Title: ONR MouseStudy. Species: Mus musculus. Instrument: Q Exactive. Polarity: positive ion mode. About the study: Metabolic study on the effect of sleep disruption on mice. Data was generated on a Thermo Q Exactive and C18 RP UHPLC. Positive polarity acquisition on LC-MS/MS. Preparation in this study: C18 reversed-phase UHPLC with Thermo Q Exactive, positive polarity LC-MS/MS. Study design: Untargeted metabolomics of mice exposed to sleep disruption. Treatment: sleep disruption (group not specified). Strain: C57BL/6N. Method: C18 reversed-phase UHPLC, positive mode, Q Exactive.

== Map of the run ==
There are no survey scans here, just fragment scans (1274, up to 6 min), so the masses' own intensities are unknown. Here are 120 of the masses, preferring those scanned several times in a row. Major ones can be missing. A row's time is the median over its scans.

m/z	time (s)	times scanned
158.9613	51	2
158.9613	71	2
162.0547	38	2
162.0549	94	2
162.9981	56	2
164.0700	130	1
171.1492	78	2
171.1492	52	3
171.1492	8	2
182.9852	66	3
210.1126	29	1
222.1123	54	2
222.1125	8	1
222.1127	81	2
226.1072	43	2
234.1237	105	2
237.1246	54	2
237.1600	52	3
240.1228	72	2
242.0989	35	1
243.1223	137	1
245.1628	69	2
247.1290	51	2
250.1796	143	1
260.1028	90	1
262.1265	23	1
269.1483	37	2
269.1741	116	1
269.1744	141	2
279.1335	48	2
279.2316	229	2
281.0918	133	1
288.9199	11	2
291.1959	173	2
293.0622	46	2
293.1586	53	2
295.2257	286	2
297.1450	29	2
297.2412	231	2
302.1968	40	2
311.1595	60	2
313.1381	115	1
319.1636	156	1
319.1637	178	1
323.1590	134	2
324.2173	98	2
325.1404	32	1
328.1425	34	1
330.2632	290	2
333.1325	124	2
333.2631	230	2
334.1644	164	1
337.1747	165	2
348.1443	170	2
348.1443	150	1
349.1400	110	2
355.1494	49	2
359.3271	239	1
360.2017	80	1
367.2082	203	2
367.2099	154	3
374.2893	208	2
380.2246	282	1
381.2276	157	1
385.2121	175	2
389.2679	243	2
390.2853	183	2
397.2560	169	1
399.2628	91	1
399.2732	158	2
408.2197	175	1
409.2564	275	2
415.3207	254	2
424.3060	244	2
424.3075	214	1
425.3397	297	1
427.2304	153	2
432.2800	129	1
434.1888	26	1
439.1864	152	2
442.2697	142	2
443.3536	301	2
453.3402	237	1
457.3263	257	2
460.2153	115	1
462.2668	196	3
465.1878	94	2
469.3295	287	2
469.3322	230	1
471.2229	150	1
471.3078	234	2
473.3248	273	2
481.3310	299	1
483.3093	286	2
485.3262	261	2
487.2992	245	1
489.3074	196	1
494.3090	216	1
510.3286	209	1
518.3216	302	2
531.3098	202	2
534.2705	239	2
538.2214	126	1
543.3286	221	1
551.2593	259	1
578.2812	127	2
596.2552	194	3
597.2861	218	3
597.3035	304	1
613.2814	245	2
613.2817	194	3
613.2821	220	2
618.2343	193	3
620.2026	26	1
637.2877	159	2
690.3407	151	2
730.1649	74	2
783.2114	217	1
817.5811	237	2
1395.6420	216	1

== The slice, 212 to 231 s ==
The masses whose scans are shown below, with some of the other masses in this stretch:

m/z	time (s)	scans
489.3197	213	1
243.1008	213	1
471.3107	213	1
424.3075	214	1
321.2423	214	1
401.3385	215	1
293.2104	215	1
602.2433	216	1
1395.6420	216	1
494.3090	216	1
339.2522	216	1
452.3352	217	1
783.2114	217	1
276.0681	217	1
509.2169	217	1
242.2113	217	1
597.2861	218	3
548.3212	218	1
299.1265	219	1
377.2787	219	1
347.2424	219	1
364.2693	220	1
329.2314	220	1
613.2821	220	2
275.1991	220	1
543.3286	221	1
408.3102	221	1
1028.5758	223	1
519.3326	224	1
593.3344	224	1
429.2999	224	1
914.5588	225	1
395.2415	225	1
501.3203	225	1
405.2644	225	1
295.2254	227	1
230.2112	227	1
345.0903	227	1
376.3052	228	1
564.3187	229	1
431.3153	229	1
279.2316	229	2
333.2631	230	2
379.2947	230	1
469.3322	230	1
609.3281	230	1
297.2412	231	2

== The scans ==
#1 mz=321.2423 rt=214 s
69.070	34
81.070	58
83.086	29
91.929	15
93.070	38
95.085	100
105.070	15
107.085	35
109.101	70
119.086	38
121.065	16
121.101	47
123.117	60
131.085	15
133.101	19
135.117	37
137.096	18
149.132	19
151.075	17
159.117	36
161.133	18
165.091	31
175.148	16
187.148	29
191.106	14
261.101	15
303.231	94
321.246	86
[M+H]+ of C20H32O3. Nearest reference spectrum 6-Oxocativic acid, CC1=CC(=O)C2C(C)(C)CCCC2(C)C1CCC(C)CC(=O)O; the fit is partial, so an isomer is as likely. The spectrum does not separate it from CC1=C(CCC(C)CC(=O)O)C2(C)CCCC(C)(C)C2C(=O)C1.
Peaks: m/z 81.070 C6H9+; m/z 83.086 C6H11+; m/z 93.070 C7H9+; m/z 95.085 C7H11+; m/z 105.070 C8H9+; m/z 107.085 C8H11+; m/z 109.101 C8H13+; m/z 119.086 C9H11+; m/z 121.065 C8H9O+; m/z 123.117 C9H15+; m/z 131.085 C10H11+; m/z 133.101 C10H13+; m/z 135.117 C10H15+; m/z 137.096 C9H13O+; m/z 149.132 C11H17+; m/z 159.117 C12H15+; m/z 161.133 C12H17+; m/z 175.148 C13H19+; m/z 187.148 C14H19+; m/z 303.231 C20H31O2+; m/z 321.246 C20H33O3+ precursor

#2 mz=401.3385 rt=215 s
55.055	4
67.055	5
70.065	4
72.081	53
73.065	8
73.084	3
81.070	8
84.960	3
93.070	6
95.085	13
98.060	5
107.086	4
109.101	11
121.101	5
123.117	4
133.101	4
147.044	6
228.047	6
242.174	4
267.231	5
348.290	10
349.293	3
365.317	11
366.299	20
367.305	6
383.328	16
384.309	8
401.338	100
Likely formula C22H44N2O4 ([M+H]+, ion C22H45N2O4+). (p = 0.96).
Peaks: m/z 55.055 C4H7+; m/z 67.055 C5H7+; m/z 70.065 C4H8N+; m/z 72.081 C4H10N+; m/z 73.065 C4H9O+; m/z 81.070 C6H9+; m/z 93.070 C7H9+; m/z 95.085 C7H11+; m/z 98.060 C5H8NO+; m/z 107.086 C8H11+; m/z 109.101 C8H13+; m/z 123.117 C9H15+; m/z 133.101 C10H13+; m/z 147.044 C9H7O2+; m/z 242.174 C13H24NO3+; m/z 267.231 C17H31O2+; m/z 348.290 C22H38NO2+; m/z 365.317 C22H41N2O2+; m/z 366.299 C22H40NO3+; m/z 383.328 C22H43N2O3+; m/z 384.309 C22H42NO4+; m/z 401.338 C22H45N2O4+ precursor

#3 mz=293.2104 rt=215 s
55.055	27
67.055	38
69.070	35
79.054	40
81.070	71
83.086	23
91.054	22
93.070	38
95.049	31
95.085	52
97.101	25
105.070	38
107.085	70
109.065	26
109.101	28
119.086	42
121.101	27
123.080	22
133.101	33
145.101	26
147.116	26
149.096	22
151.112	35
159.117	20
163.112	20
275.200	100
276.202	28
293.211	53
Ion formula C18H29O3+; adduct and structure open. (p = 1.00).
Peaks: m/z 55.055 C4H7+; m/z 67.055 C5H7+; m/z 69.070 C5H9+; m/z 79.054 C6H7+; m/z 81.070 C6H9+; m/z 83.086 C6H11+; m/z 91.054 C7H7+; m/z 93.070 C7H9+; m/z 95.049 C6H7O+; m/z 95.085 C7H11+; m/z 97.101 C7H13+; m/z 105.070 C8H9+; m/z 107.085 C8H11+; m/z 109.065 C7H9O+; m/z 109.101 C8H13+; m/z 119.086 C9H11+; m/z 123.080 C8H11O+; m/z 133.101 C10H13+; m/z 145.101 C11H13+; m/z 147.116 C11H15+; m/z 149.096 C10H13O+; m/z 151.112 C10H15O+; m/z 159.117 C12H15+; m/z 163.112 C11H15O+; m/z 275.200 C18H27O2+; m/z 293.211 C18H29O3+ precursor

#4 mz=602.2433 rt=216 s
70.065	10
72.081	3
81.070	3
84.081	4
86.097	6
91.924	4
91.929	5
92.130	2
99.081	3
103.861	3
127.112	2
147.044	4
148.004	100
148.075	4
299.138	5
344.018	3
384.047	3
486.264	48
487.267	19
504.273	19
taurodeoxycholic acid 3-sulfate, CC(CCC(=O)NCCS(=O)(=O)O)C1CCC2C3CCC4CC(OS(=O)(=O)O)CCC4(C)C3CC(O)C12C or a close isomer (C26H45NO9S2, [M+Na]+). (p = 0.93).
Peaks: m/z 70.065 C4H8N+; m/z 84.081 C5H10N+; m/z 86.097 C5H12N+; m/z 504.273 C26H43NNaO5S+
Structure candidates for C26H45NO9S2 [M+Na]+, most likely first: taurodeoxycholic acid 3-sulfate, CC(CCC(=O)NCCS(=O)(=O)O)C1CCC2C3CCC4CC(OS(=O)(=O)O)CCC4(C)C3CC(O)C12C 0.33; Taurochenodeoxycholic acid 3-sulfate, CC(CCC(=O)NCCS(=O)(=O)O)C1CCC2C3C(O)CC4CC(OS(=O)(=O)O)CCC4(C)C3CCC12C 0.08; Taurochenodeoxycholic acid 7-sulfate, CC(CCC(=O)NCCS(=O)(=O)O)C1CCC2C3C(OS(=O)(=O)O)CC4CC(O)CCC4(C)C3CCC12C 0.05; something else 0.54

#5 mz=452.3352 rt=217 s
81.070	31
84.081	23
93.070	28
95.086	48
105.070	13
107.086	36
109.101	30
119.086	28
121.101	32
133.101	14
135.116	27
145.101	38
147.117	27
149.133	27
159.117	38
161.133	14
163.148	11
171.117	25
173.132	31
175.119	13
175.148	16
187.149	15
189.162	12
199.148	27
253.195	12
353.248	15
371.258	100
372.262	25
Ion formula C26H46NO5+; adduct and structure open. (p = 0.99).
Peaks: m/z 81.070 C6H9+; m/z 93.070 C7H9+; m/z 95.086 C7H11+; m/z 105.070 C8H9+; m/z 107.086 C8H11+; m/z 109.101 C8H13+; m/z 119.086 C9H11+; m/z 133.101 C10H13+; m/z 135.116 C10H15+; m/z 145.101 C11H13+; m/z 147.117 C11H15+; m/z 149.133 C11H17+; m/z 159.117 C12H15+; m/z 161.133 C12H17+; m/z 163.148 C12H19+; m/z 171.117 C13H15+; m/z 173.132 C13H17+; m/z 175.148 C13H19+; m/z 187.149 C14H19+; m/z 189.162 C14H21+; m/z 199.148 C15H19+; m/z 353.248 C24H33O2+; m/z 371.258 C24H35O3+

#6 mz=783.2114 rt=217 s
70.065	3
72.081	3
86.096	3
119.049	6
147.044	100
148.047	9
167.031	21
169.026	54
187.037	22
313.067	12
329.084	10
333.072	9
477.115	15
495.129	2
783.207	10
Likely formula C36H40O18 ([M+Na]+, ion C36H40NaO18+). (p = 0.74).
Peaks: m/z 119.049 C8H7O+; m/z 147.044 C9H7O2+; m/z 167.031 C6H8NaO4+; m/z 169.026 C9H6NaO2+; m/z 187.037 C9H8NaO3+; m/z 329.084 C12H18NaO9+; m/z 783.207 C36H40NaO18+ precursor

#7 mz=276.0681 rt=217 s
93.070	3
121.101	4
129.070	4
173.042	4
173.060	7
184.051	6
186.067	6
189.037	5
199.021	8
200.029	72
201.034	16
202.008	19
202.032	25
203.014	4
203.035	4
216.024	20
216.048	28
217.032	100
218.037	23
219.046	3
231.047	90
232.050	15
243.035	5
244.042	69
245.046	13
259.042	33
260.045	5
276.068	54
Ion formula C14H14NO3S+; adduct and structure open. (p = 0.90).
Peaks: m/z 173.060 C11H9O2+; m/z 189.037 C11H9OS+; m/z 199.021 C12H7OS+; m/z 202.032 C11H8NOS+; m/z 216.048 C12H10NOS+; m/z 217.032 C12H9O2S+; m/z 231.047 C13H11O2S+; m/z 244.042 C13H10NO2S+; m/z 259.042 C14H11O3S+; m/z 276.068 C14H14NO3S+ precursor

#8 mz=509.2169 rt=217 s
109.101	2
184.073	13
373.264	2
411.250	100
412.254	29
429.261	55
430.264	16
Likely formula C24H38O8S ([M+Na]+, ion C24H38NaO8S+). (p = 0.98).
Peaks: m/z 411.250 C24H36NaO4+; m/z 429.261 C24H38NaO5+
Structure candidates for C24H38O8S [M+Na]+, most likely first: CC(CCC(=O)O)C1CCC2C3C(O)CC4CC(OS(=O)(=O)O)CCC4(C)C3CC(=O)C12C (in silico) 0.13; CC(CCC(=O)O)C1CCC2C3C(OS(=O)(=O)O)CC4CC(=O)CCC4(C)C3CC(O)C12C 0.13; CC(CCC(=O)O)C1CCC2C3C(=O)CC4CC(O)CCC4(C)C3CC(OS(=O)(=O)O)C12C (in silico) 0.03; something else 0.71

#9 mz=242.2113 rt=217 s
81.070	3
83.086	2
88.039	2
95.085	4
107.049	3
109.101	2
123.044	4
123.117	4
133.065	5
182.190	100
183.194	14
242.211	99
Likely formula C14H27NO2 ([M+H]+, ion C14H28NO2+). (p = 0.94).
Peaks: m/z 123.117 C9H15+; m/z 182.190 C12H24N+; m/z 242.211 C14H28NO2+ precursor

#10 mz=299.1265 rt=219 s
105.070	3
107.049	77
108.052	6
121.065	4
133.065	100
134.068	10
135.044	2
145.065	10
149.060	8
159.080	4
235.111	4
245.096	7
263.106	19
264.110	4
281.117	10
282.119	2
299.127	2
Neutral formula C18H18O4 ([M+H]+); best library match Enterolactone, SMILES O=C1OCC(Cc2cccc(O)c2)C1Cc1cccc(O)c1.
Peaks: m/z 105.070 C8H9+; m/z 107.049 C7H7O+ from *Cc1cccc(O)c1; m/z 121.065 C8H9O+; m/z 133.065 C9H9O+; m/z 135.044 C8H7O2+; m/z 145.065 C10H9O+; m/z 149.060 C9H9O2+; m/z 159.080 C11H11O+; m/z 235.111 C17H15O+; m/z 245.096 C18H13O+; m/z 263.106 C18H15O2+; m/z 281.117 C18H17O3+; m/z 299.127 C18H19O4+ precursor

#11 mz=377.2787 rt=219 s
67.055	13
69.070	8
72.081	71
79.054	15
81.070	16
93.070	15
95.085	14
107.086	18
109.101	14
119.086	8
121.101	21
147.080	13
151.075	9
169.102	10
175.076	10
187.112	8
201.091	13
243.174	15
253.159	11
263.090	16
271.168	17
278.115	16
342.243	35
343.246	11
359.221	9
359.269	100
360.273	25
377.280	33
Likely formula C22H36N2O3 ([M+H]+, ion C22H37N2O3+). (p = 0.94).
Peaks: m/z 67.055 C5H7+; m/z 69.070 C5H9+; m/z 72.081 C4H10N+; m/z 79.054 C6H7+; m/z 81.070 C6H9+; m/z 93.070 C7H9+; m/z 95.085 C7H11+; m/z 107.086 C8H11+; m/z 109.101 C8H13+; m/z 119.086 C9H11+; m/z 147.080 C10H11O+; m/z 151.075 C9H11O2+; m/z 169.102 C13H13+; m/z 175.076 C11H11O2+; m/z 187.112 C13H15O+; m/z 201.091 C13H13O2+; m/z 243.174 C17H23O+; m/z 342.243 C22H32NO2+; m/z 359.269 C22H35N2O2+; m/z 377.280 C22H37N2O3+ precursor

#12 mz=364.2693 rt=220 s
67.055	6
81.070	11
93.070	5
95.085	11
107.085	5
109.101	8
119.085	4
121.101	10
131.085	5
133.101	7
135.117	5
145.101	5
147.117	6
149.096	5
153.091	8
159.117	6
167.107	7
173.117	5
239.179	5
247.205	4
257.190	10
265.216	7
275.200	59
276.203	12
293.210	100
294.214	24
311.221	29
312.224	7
Likely formula C18H34O6 ([M+NH4]+, ion C18H38NO6+). (p = 0.97).
Peaks: m/z 67.055 C5H7+; m/z 81.070 C6H9+; m/z 93.070 C7H9+; m/z 95.085 C7H11+; m/z 107.085 C8H11+; m/z 109.101 C8H13+; m/z 119.085 C9H11+; m/z 131.085 C10H11+; m/z 133.101 C10H13+; m/z 135.117 C10H15+; m/z 145.101 C11H13+; m/z 147.117 C11H15+; m/z 149.096 C10H13O+; m/z 153.091 C9H13O2+; m/z 159.117 C12H15+; m/z 167.107 C10H15O2+; m/z 173.117 C9H17O3+; m/z 247.205 C17H27O+; m/z 265.216 C17H29O2+; m/z 275.200 C18H27O2+; m/z 293.210 C18H29O3+; m/z 311.221 C18H31O4+
Structure candidates for C18H34O6 [M+NH4]+, most likely first: Phloionic acid, O=C(O)CCCCCCCC(O)C(O)CCCCCCCC(=O)O 0.46; something else 0.54

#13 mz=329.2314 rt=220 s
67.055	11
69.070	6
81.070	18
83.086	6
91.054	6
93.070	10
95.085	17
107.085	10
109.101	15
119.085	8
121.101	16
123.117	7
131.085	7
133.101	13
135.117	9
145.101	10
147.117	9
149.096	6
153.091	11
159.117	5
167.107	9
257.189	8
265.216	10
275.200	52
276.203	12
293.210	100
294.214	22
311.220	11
Comes out with scan 12, and the two masses fit one molecule, C18H34O6, as [M+NH4]+ there and [M+H-H2O]+ here. The ion is then C18H33O5+.
Peaks: m/z 67.055 C5H7+; m/z 69.070 C5H9+; m/z 81.070 C6H9+; m/z 83.086 C6H11+; m/z 91.054 C7H7+; m/z 93.070 C7H9+; m/z 95.085 C7H11+; m/z 107.085 C8H11+; m/z 109.101 C8H13+; m/z 119.085 C9H11+; m/z 123.117 C9H15+; m/z 131.085 C10H11+; m/z 133.101 C10H13+; m/z 135.117 C10H15+; m/z 145.101 C11H13+; m/z 147.117 C11H15+; m/z 149.096 C10H13O+; m/z 153.091 C9H13O2+; m/z 159.117 C12H15+; m/z 167.107 C10H15O2+; m/z 257.189 C18H25O+; m/z 265.216 C17H29O2+; m/z 275.200 C18H27O2+; m/z 293.210 C18H29O3+; m/z 311.220 C18H31O4+

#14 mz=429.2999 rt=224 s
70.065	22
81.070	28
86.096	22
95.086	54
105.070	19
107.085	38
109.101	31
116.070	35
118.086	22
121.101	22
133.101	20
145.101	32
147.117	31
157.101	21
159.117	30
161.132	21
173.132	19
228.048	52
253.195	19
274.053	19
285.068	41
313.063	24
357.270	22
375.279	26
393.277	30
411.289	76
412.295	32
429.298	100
Losses from the precursor: H2O to 411.289, 2 H2O to 393.277. Low-mass fragments fit 173.132 C13H17+, 161.132 C12H17+, 159.117 C12H15+, 157.101 C12H13+, 147.117 C11H15+, 145.101 C11H13+, 133.101 C10H13+, 118.086 C5H12NO2+, 116.070 C5H10NO2+, 109.101 C8H13+, 107.085 C8H11+, 105.070 C8H9+, 95.086 C7H11+, 86.096 C5H12N+, 81.070 C6H9+, 70.065 C4H8N+. Commonly read as 86.096 (leucine or isoleucine immonium), 70.065 (proline immonium), though other structures fit. No confident formula. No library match.

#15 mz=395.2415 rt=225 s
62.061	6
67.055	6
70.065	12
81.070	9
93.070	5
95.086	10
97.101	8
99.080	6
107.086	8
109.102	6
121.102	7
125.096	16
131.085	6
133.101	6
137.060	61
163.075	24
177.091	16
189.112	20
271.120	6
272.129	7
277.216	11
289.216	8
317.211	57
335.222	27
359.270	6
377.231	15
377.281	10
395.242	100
Losses from the precursor: H2O to 377.231, C2H4O2 to 335.222. Low-mass fragments fit 133.101 C10H13+, 131.085 C10H11+, 109.102 C8H13+, 107.086 C8H11+, 97.101 C7H13+, 95.086 C7H11+, 93.070 C7H9+, 81.070 C6H9+, 70.065 C4H8N+, 67.055 C5H7+, 62.061 C2H8NO+. Commonly read as 70.065 (proline immonium), though other structures fit. No confident formula. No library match.

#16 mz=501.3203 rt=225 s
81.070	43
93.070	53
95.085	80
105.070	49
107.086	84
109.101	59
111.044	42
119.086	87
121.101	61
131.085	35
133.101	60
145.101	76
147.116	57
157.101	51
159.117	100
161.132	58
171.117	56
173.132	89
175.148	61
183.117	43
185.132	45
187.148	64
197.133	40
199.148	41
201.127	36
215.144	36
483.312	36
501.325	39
Losses from the precursor: H2O to 483.312. Low-mass fragments fit 173.132 C13H17+, 171.117 C13H15+, 161.132 C12H17+, 159.117 C12H15+, 157.101 C12H13+, 145.101 C11H13+, 133.101 C10H13+, 131.085 C10H11+, 119.086 C9H11+, 109.101 C8H13+, 107.086 C8H11+, 105.070 C8H9+, 95.085 C7H11+, 93.070 C7H9+, 81.070 C6H9+. No confident formula. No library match.

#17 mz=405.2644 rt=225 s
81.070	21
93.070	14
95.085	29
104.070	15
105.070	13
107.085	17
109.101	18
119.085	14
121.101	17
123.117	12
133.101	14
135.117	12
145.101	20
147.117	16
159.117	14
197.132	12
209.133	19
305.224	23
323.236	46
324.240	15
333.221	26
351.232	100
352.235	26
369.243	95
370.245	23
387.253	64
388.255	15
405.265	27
Likely formula C24H36O5 ([M+H]+, ion C24H37O5+). (p = 0.83).
Peaks: m/z 81.070 C6H9+; m/z 93.070 C7H9+; m/z 95.085 C7H11+; m/z 105.070 C8H9+; m/z 107.085 C8H11+; m/z 109.101 C8H13+; m/z 119.085 C9H11+; m/z 123.117 C9H15+; m/z 133.101 C10H13+; m/z 135.117 C10H15+; m/z 145.101 C11H13+; m/z 147.117 C11H15+; m/z 159.117 C12H15+; m/z 197.132 C15H17+; m/z 209.133 C16H17+; m/z 305.224 C23H29+; m/z 323.236 C23H31O+; m/z 333.221 C24H29O+; m/z 351.232 C24H31O2+; m/z 369.243 C24H33O3+; m/z 387.253 C24H35O4+; m/z 405.265 C24H37O5+ precursor
Structure candidates for C24H36O5 [M+H]+, most likely first: 12alpha-hydroxy-3,7-diketocholanic acid, CC(CCC(=O)O)C1CCC2C3C(=O)CC4CC(=O)CCC4(C)C3CC(O)C12C 0.15; 3alpha,12alpha-Dihydroxy-6-oxo-5beta-chol-7-en-24-oic Acid, CC(CCC(=O)O)C1CCC2C3=CC(=O)C4CC(O)CCC4(C)C3CC(O)C21C 0.09; 6,7-diketolithocholic acid, CC(CCC(=O)O)C1CCC2C3C(=O)C(=O)C4CC(O)CCC4(C)C3CCC12C 0.04; 3alpha-Hydroxy-1,7-dioxo-5beta-cholan-24-oic Acid, CC(CCC(=O)O)C1CCC2C3C(=O)CC4CC(O)CC(=O)C4(C)C3CCC12C 0.04; 2beta,3beta-Dihydroxy-6-oxo-5alpha-chol-7-en-24-oic acid, CC(CCC(=O)O)C1CCC2C3=CC(=O)C4CC(O)C(O)CC4(C)C3CCC21C 0.03; something else 0.65

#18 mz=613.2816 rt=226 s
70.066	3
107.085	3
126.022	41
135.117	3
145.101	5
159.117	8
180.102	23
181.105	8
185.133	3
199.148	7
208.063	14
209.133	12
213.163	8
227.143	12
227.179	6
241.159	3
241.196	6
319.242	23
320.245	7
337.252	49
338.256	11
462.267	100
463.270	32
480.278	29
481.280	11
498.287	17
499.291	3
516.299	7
[M+NH4]+ of C26H45NO10S2; a weak lead is 3-Sulfocholyltaurine, CC(CCC(=O)NCCS(=O)(=O)O)C1CCC2C3C(O)CC4CC(OS(=O)(=O)O)CCC4(C)C3CC(O)C12C or something close to it. (p = 0.52).
Peaks: m/z 126.022 C2H8NO3S+; m/z 145.101 C11H13+; m/z 159.117 C12H15+; m/z 180.102 C10H14NO2+; m/z 199.148 C15H19+; m/z 208.063 C7H14NO4S+; m/z 213.163 C16H21+; m/z 227.143 C16H19O+; m/z 227.179 C17H23+; m/z 241.196 C18H25+; m/z 516.299 C26H46NO7S+
Structure candidates for C26H45NO10S2 [M+NH4]+, most likely first: 3-Sulfocholyltaurine, CC(CCC(=O)NCCS(=O)(=O)O)C1CCC2C3C(O)CC4CC(OS(=O)(=O)O)CCC4(C)C3CC(O)C12C 0.28; CC(CCC(=O)NCCS(=O)(=O)O)C1CCC2C3C(OS(=O)(=O)O)CC4CC(O)CCC4(C)C3CC(O)C12C 0.14; CC(CCC(=O)NCCS(=O)(=O)O)C1CCC2C3C(O)CC4CC(O)CCC4(C)C3CC(OS(=O)(=O)O)C12C (in silico) 0.03; something else 0.55

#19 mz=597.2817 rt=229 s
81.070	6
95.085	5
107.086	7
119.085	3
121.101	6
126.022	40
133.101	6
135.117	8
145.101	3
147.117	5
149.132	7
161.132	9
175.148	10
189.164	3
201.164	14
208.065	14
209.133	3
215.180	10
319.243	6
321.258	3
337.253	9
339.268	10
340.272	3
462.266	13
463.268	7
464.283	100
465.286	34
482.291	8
This mass peaks at the same time as that of scan 4, and together they fit one molecule, C26H45NO9S2, as [M+Na]+ there and [M+NH4]+ here. From this scan alone: Likely Taurochenodeoxycholic acid 3-sulfate, CC(CCC(=O)NCCS(=O)(=O)O)C1CCC2C3C(O)CC4CC(OS(=O)(=O)O)CCC4(C)C3CCC12C or a close isomer (C26H45NO9S2, [M+NH4]+). (p = 0.89).
Peaks: m/z 81.070 C6H9+; m/z 95.085 C7H11+; m/z 107.086 C8H11+; m/z 126.022 C2H8NO3S+; m/z 133.101 C10H13+; m/z 135.117 C10H15+; m/z 147.117 C11H15+; m/z 149.132 C11H17+; m/z 161.132 C12H17+; m/z 175.148 C13H19+; m/z 201.164 C15H21+; m/z 208.065 C7H14NO4S+; m/z 215.180 C16H23+; m/z 339.268 C24H35O+
Structure candidates for C26H45NO9S2 [M+NH4]+, most likely first: Taurochenodeoxycholic acid 3-sulfate, CC(CCC(=O)NCCS(=O)(=O)O)C1CCC2C3C(O)CC4CC(OS(=O)(=O)O)CCC4(C)C3CCC12C 0.38; Taurochenodeoxycholic acid 7-sulfate, CC(CCC(=O)NCCS(=O)(=O)O)C1CCC2C3C(OS(=O)(=O)O)CC4CC(O)CCC4(C)C3CCC12C 0.12; taurodeoxycholic acid 3-sulfate, CC(CCC(=O)NCCS(=O)(=O)O)C1CCC2C3CCC4CC(OS(=O)(=O)O)CCC4(C)C3CC(O)C12C 0.09; something else 0.41

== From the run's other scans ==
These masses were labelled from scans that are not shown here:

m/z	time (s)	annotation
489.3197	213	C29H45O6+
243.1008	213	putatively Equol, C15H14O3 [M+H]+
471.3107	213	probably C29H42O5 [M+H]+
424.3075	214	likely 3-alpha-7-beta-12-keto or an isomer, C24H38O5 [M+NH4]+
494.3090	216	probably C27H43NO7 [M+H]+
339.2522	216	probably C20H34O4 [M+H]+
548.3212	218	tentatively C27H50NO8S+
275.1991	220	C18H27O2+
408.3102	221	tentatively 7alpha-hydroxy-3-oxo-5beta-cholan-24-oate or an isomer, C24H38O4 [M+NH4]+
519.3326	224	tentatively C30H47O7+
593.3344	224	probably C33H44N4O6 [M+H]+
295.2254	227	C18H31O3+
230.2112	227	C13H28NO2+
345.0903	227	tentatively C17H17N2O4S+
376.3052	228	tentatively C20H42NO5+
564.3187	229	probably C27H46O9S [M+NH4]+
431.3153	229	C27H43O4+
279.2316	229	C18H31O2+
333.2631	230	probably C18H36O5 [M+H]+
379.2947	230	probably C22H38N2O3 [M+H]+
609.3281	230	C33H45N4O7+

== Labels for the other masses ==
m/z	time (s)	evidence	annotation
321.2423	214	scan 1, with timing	tentatively 6-Oxocativic acid or an isomer, C20H32O3 [M+H]+, though it may just be [M+H-H2O]+ of the molecule that gives 339.2522 (C20H34O4)
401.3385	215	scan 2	probably C22H44N2O4 [M+H]+
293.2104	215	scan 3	C18H29O3+
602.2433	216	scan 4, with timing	taurodeoxycholic acid 3-sulfate or an isomer, C26H45NO9S2 [M+Na]+, though it may just be [M+Na]+ of the molecule that gives 597.2861 (likely Taurochenodeoxycholic acid 3-sulfate or an isomer)
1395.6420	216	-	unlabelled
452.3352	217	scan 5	C26H46NO5+
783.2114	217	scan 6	probably C36H40O18 [M+Na]+
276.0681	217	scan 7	C14H14NO3S+
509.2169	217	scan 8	probably C24H38O8S [M+Na]+
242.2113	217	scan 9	probably C14H27NO2 [M+H]+
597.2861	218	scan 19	likely Taurochenodeoxycholic acid 3-sulfate or an isomer, C26H45NO9S2 [M+NH4]+
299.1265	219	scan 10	putatively Enterolactone, C18H18O4 [M+H]+
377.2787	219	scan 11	probably C22H36N2O3 [M+H]+
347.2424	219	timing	probably [M+H]+ of the molecule that gives 364.2693 (C18H34O6)
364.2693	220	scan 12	probably C18H34O6 [M+NH4]+
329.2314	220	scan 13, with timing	probably [M+H-H2O]+ of the molecule that gives 364.2693 (C18H34O6)
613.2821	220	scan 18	tentatively 3-Sulfocholyltaurine or an isomer, C26H45NO10S2 [M+NH4]+
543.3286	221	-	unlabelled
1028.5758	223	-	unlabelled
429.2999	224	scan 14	unlabelled
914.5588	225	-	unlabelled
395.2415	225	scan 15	unlabelled
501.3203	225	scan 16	unlabelled
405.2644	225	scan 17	probably C24H36O5 [M+H]+
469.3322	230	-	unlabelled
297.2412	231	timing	probably [M+H-2H2O]+ of the molecule that gives 333.2631 (C18H36O5)

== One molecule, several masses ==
- At 220 s, 3 masses probably come from one molecule, C18H34O6: 364.2693 [M+NH4]+, 347.2424 [M+H]+ and 329.2314 [M+H-H2O]+.
- At 230 s, 2 masses probably come from one molecule, C18H36O5: 333.2631 [M+H]+ and 297.2412 [M+H-2H2O]+.